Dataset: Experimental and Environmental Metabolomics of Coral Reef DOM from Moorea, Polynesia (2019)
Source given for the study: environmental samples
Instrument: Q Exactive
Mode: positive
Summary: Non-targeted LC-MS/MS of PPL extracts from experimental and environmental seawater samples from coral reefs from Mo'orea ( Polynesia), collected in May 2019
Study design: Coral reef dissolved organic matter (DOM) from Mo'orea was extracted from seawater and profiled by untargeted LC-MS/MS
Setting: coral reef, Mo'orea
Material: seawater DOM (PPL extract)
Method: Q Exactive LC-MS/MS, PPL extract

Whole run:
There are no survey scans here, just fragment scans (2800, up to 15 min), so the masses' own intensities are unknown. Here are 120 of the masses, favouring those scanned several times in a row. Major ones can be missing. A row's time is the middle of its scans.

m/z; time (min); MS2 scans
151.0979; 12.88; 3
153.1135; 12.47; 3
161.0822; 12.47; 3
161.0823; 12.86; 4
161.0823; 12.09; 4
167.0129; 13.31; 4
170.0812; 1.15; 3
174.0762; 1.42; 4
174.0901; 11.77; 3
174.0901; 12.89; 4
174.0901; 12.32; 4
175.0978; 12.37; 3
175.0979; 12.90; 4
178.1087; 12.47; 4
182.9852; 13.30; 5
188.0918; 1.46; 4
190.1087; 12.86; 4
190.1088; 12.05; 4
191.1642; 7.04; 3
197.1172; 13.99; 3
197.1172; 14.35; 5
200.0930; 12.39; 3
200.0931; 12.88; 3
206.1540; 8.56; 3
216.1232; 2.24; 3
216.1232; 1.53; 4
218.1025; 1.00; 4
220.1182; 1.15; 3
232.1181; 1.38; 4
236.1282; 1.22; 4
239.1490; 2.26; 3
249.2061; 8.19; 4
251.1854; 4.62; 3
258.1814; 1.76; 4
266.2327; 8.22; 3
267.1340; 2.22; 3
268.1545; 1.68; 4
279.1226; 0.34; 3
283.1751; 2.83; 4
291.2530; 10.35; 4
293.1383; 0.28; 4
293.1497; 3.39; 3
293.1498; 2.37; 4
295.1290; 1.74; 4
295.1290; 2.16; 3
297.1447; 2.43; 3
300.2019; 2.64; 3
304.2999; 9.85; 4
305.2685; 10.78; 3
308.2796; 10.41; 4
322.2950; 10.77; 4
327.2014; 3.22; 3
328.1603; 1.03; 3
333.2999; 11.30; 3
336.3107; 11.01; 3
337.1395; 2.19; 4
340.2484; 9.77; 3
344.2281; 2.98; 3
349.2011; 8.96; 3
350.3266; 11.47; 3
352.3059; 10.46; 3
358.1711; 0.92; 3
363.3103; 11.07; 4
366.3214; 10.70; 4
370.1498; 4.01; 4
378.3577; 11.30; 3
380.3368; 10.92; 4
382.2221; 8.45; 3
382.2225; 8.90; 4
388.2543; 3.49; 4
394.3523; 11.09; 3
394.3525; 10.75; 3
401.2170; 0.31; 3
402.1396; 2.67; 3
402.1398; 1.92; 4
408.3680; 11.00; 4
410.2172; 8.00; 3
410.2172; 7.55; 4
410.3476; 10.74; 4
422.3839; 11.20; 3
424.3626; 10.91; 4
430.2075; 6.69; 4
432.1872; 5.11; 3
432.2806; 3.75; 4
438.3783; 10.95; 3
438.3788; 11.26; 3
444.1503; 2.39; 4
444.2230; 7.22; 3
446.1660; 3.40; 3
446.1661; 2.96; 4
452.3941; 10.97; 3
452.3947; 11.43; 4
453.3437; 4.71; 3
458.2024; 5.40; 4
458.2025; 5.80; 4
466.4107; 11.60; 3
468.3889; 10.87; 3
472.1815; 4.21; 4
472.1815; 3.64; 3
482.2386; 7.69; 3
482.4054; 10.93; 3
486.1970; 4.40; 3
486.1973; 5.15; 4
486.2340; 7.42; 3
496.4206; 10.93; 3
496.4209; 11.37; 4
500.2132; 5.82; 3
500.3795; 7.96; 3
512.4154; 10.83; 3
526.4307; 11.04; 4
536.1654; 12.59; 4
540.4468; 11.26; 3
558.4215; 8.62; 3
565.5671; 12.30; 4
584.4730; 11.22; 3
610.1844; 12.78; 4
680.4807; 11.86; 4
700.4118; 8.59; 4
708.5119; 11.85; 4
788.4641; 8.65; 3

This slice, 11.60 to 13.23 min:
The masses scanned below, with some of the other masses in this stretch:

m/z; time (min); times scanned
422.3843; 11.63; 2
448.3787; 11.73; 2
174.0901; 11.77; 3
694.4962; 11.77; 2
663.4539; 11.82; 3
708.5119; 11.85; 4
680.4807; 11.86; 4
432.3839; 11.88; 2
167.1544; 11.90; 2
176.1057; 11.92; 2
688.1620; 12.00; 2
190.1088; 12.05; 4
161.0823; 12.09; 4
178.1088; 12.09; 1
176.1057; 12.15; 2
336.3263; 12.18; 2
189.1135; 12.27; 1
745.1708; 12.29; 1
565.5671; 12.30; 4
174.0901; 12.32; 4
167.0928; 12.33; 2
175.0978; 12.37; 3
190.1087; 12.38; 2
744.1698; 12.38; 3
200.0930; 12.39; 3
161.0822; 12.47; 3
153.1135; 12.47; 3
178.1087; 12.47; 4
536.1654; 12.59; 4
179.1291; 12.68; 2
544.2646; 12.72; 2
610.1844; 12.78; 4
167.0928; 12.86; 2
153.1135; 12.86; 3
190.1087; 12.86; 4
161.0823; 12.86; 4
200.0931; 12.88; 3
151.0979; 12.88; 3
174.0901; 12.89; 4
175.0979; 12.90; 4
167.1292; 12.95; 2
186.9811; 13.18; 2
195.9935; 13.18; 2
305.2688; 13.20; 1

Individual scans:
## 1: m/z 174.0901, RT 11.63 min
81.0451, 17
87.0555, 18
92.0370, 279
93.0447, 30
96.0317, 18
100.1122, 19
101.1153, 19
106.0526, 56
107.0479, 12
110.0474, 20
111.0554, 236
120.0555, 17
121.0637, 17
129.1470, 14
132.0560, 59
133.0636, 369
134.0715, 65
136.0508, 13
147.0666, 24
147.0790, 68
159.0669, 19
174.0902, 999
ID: Losses from the precursor: HCN to 147.0790. Low-mass fragments fit 159.0669 C8H7N4+, 147.0666 C7H7N4+, 134.0715 C7H8N3+, 132.0560 C7H6N3+, 100.1122 C6H14N+.

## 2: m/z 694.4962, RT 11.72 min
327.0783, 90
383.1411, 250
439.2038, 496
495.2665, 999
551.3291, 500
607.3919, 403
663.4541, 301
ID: Ranked ion formulas (unconfirmed): C43H69NO4P+ 0.20. Losses from the precursor: CH5N to 663.4541.

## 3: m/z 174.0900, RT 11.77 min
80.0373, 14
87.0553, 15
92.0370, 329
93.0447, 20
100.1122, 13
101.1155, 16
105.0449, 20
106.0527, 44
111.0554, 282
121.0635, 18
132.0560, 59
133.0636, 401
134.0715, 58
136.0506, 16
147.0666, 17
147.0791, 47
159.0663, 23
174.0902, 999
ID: Losses from the precursor: HCN to 147.0791. Low-mass fragments fit 159.0663 C8H7N4+, 134.0715 C7H8N3+, 132.0560 C7H6N3+.

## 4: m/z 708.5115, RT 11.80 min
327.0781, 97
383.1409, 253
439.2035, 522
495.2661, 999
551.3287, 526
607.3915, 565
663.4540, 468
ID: Likely siloxane background ion. A better scan would help confirm this.

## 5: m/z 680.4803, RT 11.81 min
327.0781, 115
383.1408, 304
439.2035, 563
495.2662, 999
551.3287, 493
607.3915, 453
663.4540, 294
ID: [M+NH4]+ of C42H63O4P, probably Tris(2,4-di-tert-butylphenyl)phosphate, CC(C)(C)c1ccc(OP(=O)(Oc2ccc(C(C)(C)C)cc2C(C)(C)C)Oc2ccc(C(C)(C)C)cc2C(C)(C)C)c(C(C)(C)C)c1.
Structure candidates for C42H63O4P [M+NH4]+, most likely first: Tris(2,4-di-tert-butylphenyl)phosphate, CC(C)(C)c1ccc(OP(=O)(Oc2ccc(C(C)(C)C)cc2C(C)(C)C)Oc2ccc(C(C)(C)C)cc2C(C)(C)C)c(C(C)(C)C)c1, p=0.84; none of these, p=0.16
Peak assignments: 327.0781 = C18H16O4P+; 383.1408 = C22H24O4P+; 439.2035 = C26H32O4P+; 495.2662 = C30H40O4P+; 551.3287 = C34H48O4P+; 607.3915 = C38H56O4P+ (C4H11N lost); 663.4540 = C42H64O4P+ (NH3 lost)

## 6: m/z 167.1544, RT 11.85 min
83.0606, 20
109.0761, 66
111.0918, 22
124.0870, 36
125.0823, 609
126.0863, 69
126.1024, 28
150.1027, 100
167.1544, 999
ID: Ion formula probably C10H19N2+. The call may need more than this one scan.

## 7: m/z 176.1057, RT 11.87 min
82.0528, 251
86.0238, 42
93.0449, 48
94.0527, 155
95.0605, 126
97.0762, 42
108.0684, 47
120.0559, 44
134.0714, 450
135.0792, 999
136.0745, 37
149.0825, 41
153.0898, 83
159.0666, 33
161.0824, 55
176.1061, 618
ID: Low-mass fragments fit 161.0824 C8H9N4+, 134.0714 C7H8N3+.

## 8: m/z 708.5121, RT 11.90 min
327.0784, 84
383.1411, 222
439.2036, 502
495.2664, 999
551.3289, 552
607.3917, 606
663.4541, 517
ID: Ranked ion formulas (unconfirmed): C44H71NO4P+ 0.14. Losses from the precursor: C2H7N to 663.4541.

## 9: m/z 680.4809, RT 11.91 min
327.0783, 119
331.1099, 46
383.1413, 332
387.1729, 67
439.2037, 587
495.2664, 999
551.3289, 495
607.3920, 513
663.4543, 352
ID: [M+NH4]+ of C42H63O4P, probably Tris(2,4-di-tert-butylphenyl)phosphate, CC(C)(C)c1ccc(OP(=O)(Oc2ccc(C(C)(C)C)cc2C(C)(C)C)Oc2ccc(C(C)(C)C)cc2C(C)(C)C)c(C(C)(C)C)c1.
Structure candidates for C42H63O4P [M+NH4]+, most likely first: Tris(2,4-di-tert-butylphenyl)phosphate, CC(C)(C)c1ccc(OP(=O)(Oc2ccc(C(C)(C)C)cc2C(C)(C)C)Oc2ccc(C(C)(C)C)cc2C(C)(C)C)c(C(C)(C)C)c1, p=0.84; none of these, p=0.16
Peak assignments: 327.0783 = C18H16O4P+; 331.1099 = C18H20O4P+; 383.1413 = C22H24O4P+; 387.1729 = C22H28O4P+; 439.2037 = C26H32O4P+; 495.2664 = C30H40O4P+; 551.3289 = C34H48O4P+; 607.3920 = C38H56O4P+ (C4H11N lost); 663.4543 = C42H64O4P+ (NH3 lost)

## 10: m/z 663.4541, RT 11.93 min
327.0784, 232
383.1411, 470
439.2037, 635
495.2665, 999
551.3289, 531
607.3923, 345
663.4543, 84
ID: Appears at about the same time as scan 5, and together they fit one molecule, C42H63O4P, as [M+NH4]+ there and [M+H]+ here. C42H63O4P, seen as [M+H]+. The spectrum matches Tris(2,4-di-tert-butylphenyl)phosphate, CC(C)(C)c1ccc(OP(=O)(Oc2ccc(C(C)(C)C)cc2C(C)(C)C)Oc2ccc(C(C)(C)C)cc2C(C)(C)C)c(C(C)(C)C)c1 (MSI level 2).
Peak assignments: 383.1411 = C22H24O4P+; 439.2037 = C26H32O4P+; 495.2665 = C30H40O4P+; 551.3289 = C34H48O4P+; 607.3923 = C38H56O4P+ (C4H8 lost); 663.4543 = precursor

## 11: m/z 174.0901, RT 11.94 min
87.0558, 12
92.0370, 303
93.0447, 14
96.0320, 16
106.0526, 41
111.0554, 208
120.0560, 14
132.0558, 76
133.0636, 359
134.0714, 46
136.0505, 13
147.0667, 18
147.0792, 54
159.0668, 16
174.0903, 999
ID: Losses from the precursor: HCN to 147.0792. Low-mass fragments fit 147.0667 C7H7N4+, 134.0714 C7H8N3+, 132.0558 C7H6N3+.

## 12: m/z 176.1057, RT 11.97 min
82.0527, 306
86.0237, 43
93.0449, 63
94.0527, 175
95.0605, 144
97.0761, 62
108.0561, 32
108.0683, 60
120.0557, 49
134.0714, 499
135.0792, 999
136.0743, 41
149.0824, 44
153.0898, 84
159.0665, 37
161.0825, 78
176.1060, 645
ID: Low-mass fragments fit 161.0825 C8H9N4+, 134.0714 C7H8N3+.

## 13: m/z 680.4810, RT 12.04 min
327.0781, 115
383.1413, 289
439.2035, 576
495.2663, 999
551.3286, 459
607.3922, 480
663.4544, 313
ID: [M+NH4]+ of C42H63O4P, probably Tris(2,4-di-tert-butylphenyl)phosphate, CC(C)(C)c1ccc(OP(=O)(Oc2ccc(C(C)(C)C)cc2C(C)(C)C)Oc2ccc(C(C)(C)C)cc2C(C)(C)C)c(C(C)(C)C)c1.
Structure candidates for C42H63O4P [M+NH4]+, most likely first: Tris(2,4-di-tert-butylphenyl)phosphate, CC(C)(C)c1ccc(OP(=O)(Oc2ccc(C(C)(C)C)cc2C(C)(C)C)Oc2ccc(C(C)(C)C)cc2C(C)(C)C)c(C(C)(C)C)c1, p=0.84; none of these, p=0.16
Peak assignments: 327.0781 = C18H16O4P+; 383.1413 = C22H24O4P+; 439.2035 = C26H32O4P+; 495.2663 = C30H40O4P+; 551.3286 = C34H48O4P+; 607.3922 = C38H56O4P+ (C4H11N lost); 663.4544 = C42H64O4P+ (NH3 lost)

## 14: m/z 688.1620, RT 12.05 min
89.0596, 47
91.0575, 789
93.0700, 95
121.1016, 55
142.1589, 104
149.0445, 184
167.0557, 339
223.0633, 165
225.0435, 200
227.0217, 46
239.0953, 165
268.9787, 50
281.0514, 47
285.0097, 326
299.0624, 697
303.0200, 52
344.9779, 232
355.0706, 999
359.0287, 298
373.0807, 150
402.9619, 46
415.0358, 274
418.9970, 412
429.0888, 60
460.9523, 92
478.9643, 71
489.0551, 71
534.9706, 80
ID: Likely siloxane background ion.

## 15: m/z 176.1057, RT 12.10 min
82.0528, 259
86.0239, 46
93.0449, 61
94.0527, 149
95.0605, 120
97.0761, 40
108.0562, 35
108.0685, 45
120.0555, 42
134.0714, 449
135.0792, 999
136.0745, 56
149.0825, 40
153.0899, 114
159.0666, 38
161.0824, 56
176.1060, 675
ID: Low-mass fragments fit 161.0824 C8H9N4+, 134.0714 C7H8N3+.

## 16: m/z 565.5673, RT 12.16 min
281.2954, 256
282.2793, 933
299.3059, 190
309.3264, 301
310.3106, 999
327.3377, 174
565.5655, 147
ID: [M+H]+ of C36H72N2O2; probably N-[2-(hexadecanoylamino)ethyl]octadecanamide, CCCCCCCCCCCCCCCCCC(=O)NCCNC(=O)CCCCCCCCCCCCCCC or a near isomer. Likely class: Fatty Acyls.
Peak assignments: 281.2954 = C18H37N2+; 282.2793 = C18H36NO+; 299.3059 = C18H39N2O+; 309.3264 = C20H41N2+; 310.3106 = C20H40NO+; 327.3377 = C20H43N2O+; 565.5655 = precursor

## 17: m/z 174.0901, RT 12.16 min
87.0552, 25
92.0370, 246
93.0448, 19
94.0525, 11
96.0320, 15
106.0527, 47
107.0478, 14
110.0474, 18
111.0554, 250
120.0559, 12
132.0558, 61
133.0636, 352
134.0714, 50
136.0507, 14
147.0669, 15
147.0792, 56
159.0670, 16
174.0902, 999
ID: Losses from the precursor: HCN to 147.0792. Low-mass fragments fit 134.0714 C7H8N3+, 132.0558 C7H6N3+.

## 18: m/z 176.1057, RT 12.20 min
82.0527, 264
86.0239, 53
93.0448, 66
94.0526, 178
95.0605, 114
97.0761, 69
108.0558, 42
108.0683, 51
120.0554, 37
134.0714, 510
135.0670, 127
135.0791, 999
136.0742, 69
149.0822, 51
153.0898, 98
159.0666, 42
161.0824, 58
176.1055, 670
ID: Low-mass fragments fit 161.0824 C8H9N4+, 149.0822 C7H9N4+, 135.0670 C6H7N4+, 134.0714 C7H8N3+.

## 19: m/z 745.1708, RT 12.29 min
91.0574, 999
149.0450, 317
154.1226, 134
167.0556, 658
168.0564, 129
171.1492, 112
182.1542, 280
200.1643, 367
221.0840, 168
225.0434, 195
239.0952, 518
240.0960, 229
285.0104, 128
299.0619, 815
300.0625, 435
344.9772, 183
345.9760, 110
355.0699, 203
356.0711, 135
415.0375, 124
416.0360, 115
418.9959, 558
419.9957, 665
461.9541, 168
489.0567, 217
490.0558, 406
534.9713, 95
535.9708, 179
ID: Low-mass fragments fit 171.1492 C9H19N2O+, 154.1226 C9H16NO+, 149.0450 C5H9O5+.

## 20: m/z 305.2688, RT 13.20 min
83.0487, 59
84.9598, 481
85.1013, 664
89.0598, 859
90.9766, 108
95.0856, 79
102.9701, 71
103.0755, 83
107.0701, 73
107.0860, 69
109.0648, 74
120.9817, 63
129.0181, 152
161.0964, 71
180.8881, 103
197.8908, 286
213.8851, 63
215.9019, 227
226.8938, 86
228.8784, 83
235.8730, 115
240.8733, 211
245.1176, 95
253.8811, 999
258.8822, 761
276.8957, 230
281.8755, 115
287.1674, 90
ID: Ion formula probably C17H37O4+. The call may need more than this one scan. Much of the strong signal is not assigned to this ion.

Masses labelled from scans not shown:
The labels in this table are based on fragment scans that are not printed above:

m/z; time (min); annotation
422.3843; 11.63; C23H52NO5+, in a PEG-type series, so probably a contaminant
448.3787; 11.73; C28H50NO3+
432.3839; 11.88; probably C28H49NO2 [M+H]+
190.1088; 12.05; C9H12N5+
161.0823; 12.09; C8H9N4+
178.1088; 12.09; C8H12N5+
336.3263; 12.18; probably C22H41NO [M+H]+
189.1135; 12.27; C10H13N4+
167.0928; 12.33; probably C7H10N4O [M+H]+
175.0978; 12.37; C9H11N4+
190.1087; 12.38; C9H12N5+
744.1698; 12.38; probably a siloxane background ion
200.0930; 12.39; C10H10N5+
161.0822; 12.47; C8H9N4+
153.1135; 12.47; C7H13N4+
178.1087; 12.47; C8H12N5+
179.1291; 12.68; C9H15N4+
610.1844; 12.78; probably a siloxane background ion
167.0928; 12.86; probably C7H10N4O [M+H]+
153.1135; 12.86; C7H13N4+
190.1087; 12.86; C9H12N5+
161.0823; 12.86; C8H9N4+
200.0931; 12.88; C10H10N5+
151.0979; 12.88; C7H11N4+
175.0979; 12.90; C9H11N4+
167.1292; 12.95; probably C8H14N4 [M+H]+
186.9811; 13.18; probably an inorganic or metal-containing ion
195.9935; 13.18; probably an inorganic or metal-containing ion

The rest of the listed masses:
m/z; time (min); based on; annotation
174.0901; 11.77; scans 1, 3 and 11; unlabelled
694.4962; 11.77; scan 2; unlabelled
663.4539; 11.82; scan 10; putatively Tris(2,4-di-tert-butylphenyl)phosphate, C42H63O4P [M+H]+, usually a lab contaminant
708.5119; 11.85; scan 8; unlabelled
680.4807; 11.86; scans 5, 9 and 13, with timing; probably [M+NH4]+ of the molecule that gives 663.4539 (putatively Tris(2,4-di-tert-butylphenyl)phosphate), usually a lab contaminant
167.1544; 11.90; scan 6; tentatively C10H19N2+
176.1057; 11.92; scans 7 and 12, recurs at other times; unlabelled (perhaps background, or a peak's tail)
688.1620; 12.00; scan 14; probably a siloxane background ion
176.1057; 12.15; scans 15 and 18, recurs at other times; unlabelled (perhaps background, or a peak's tail)
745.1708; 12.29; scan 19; unlabelled
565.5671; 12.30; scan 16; likely N-[2-(hexadecanoylamino)ethyl]octadecanamide or an isomer, C36H72N2O2 [M+H]+, usually a lab contaminant
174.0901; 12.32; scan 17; unlabelled
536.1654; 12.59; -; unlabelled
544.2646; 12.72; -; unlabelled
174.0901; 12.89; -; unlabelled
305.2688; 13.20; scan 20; tentatively C17H37O4+ (the spectrum may be mixed)

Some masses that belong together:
- At 11.82 min, 2 masses probably come from one molecule, putatively Tris(2,4-di-tert-butylphenyl)phosphate (C42H63O4P), usually a lab contaminant: 663.4539 [M+H]+ and 680.4807 [M+NH4]+.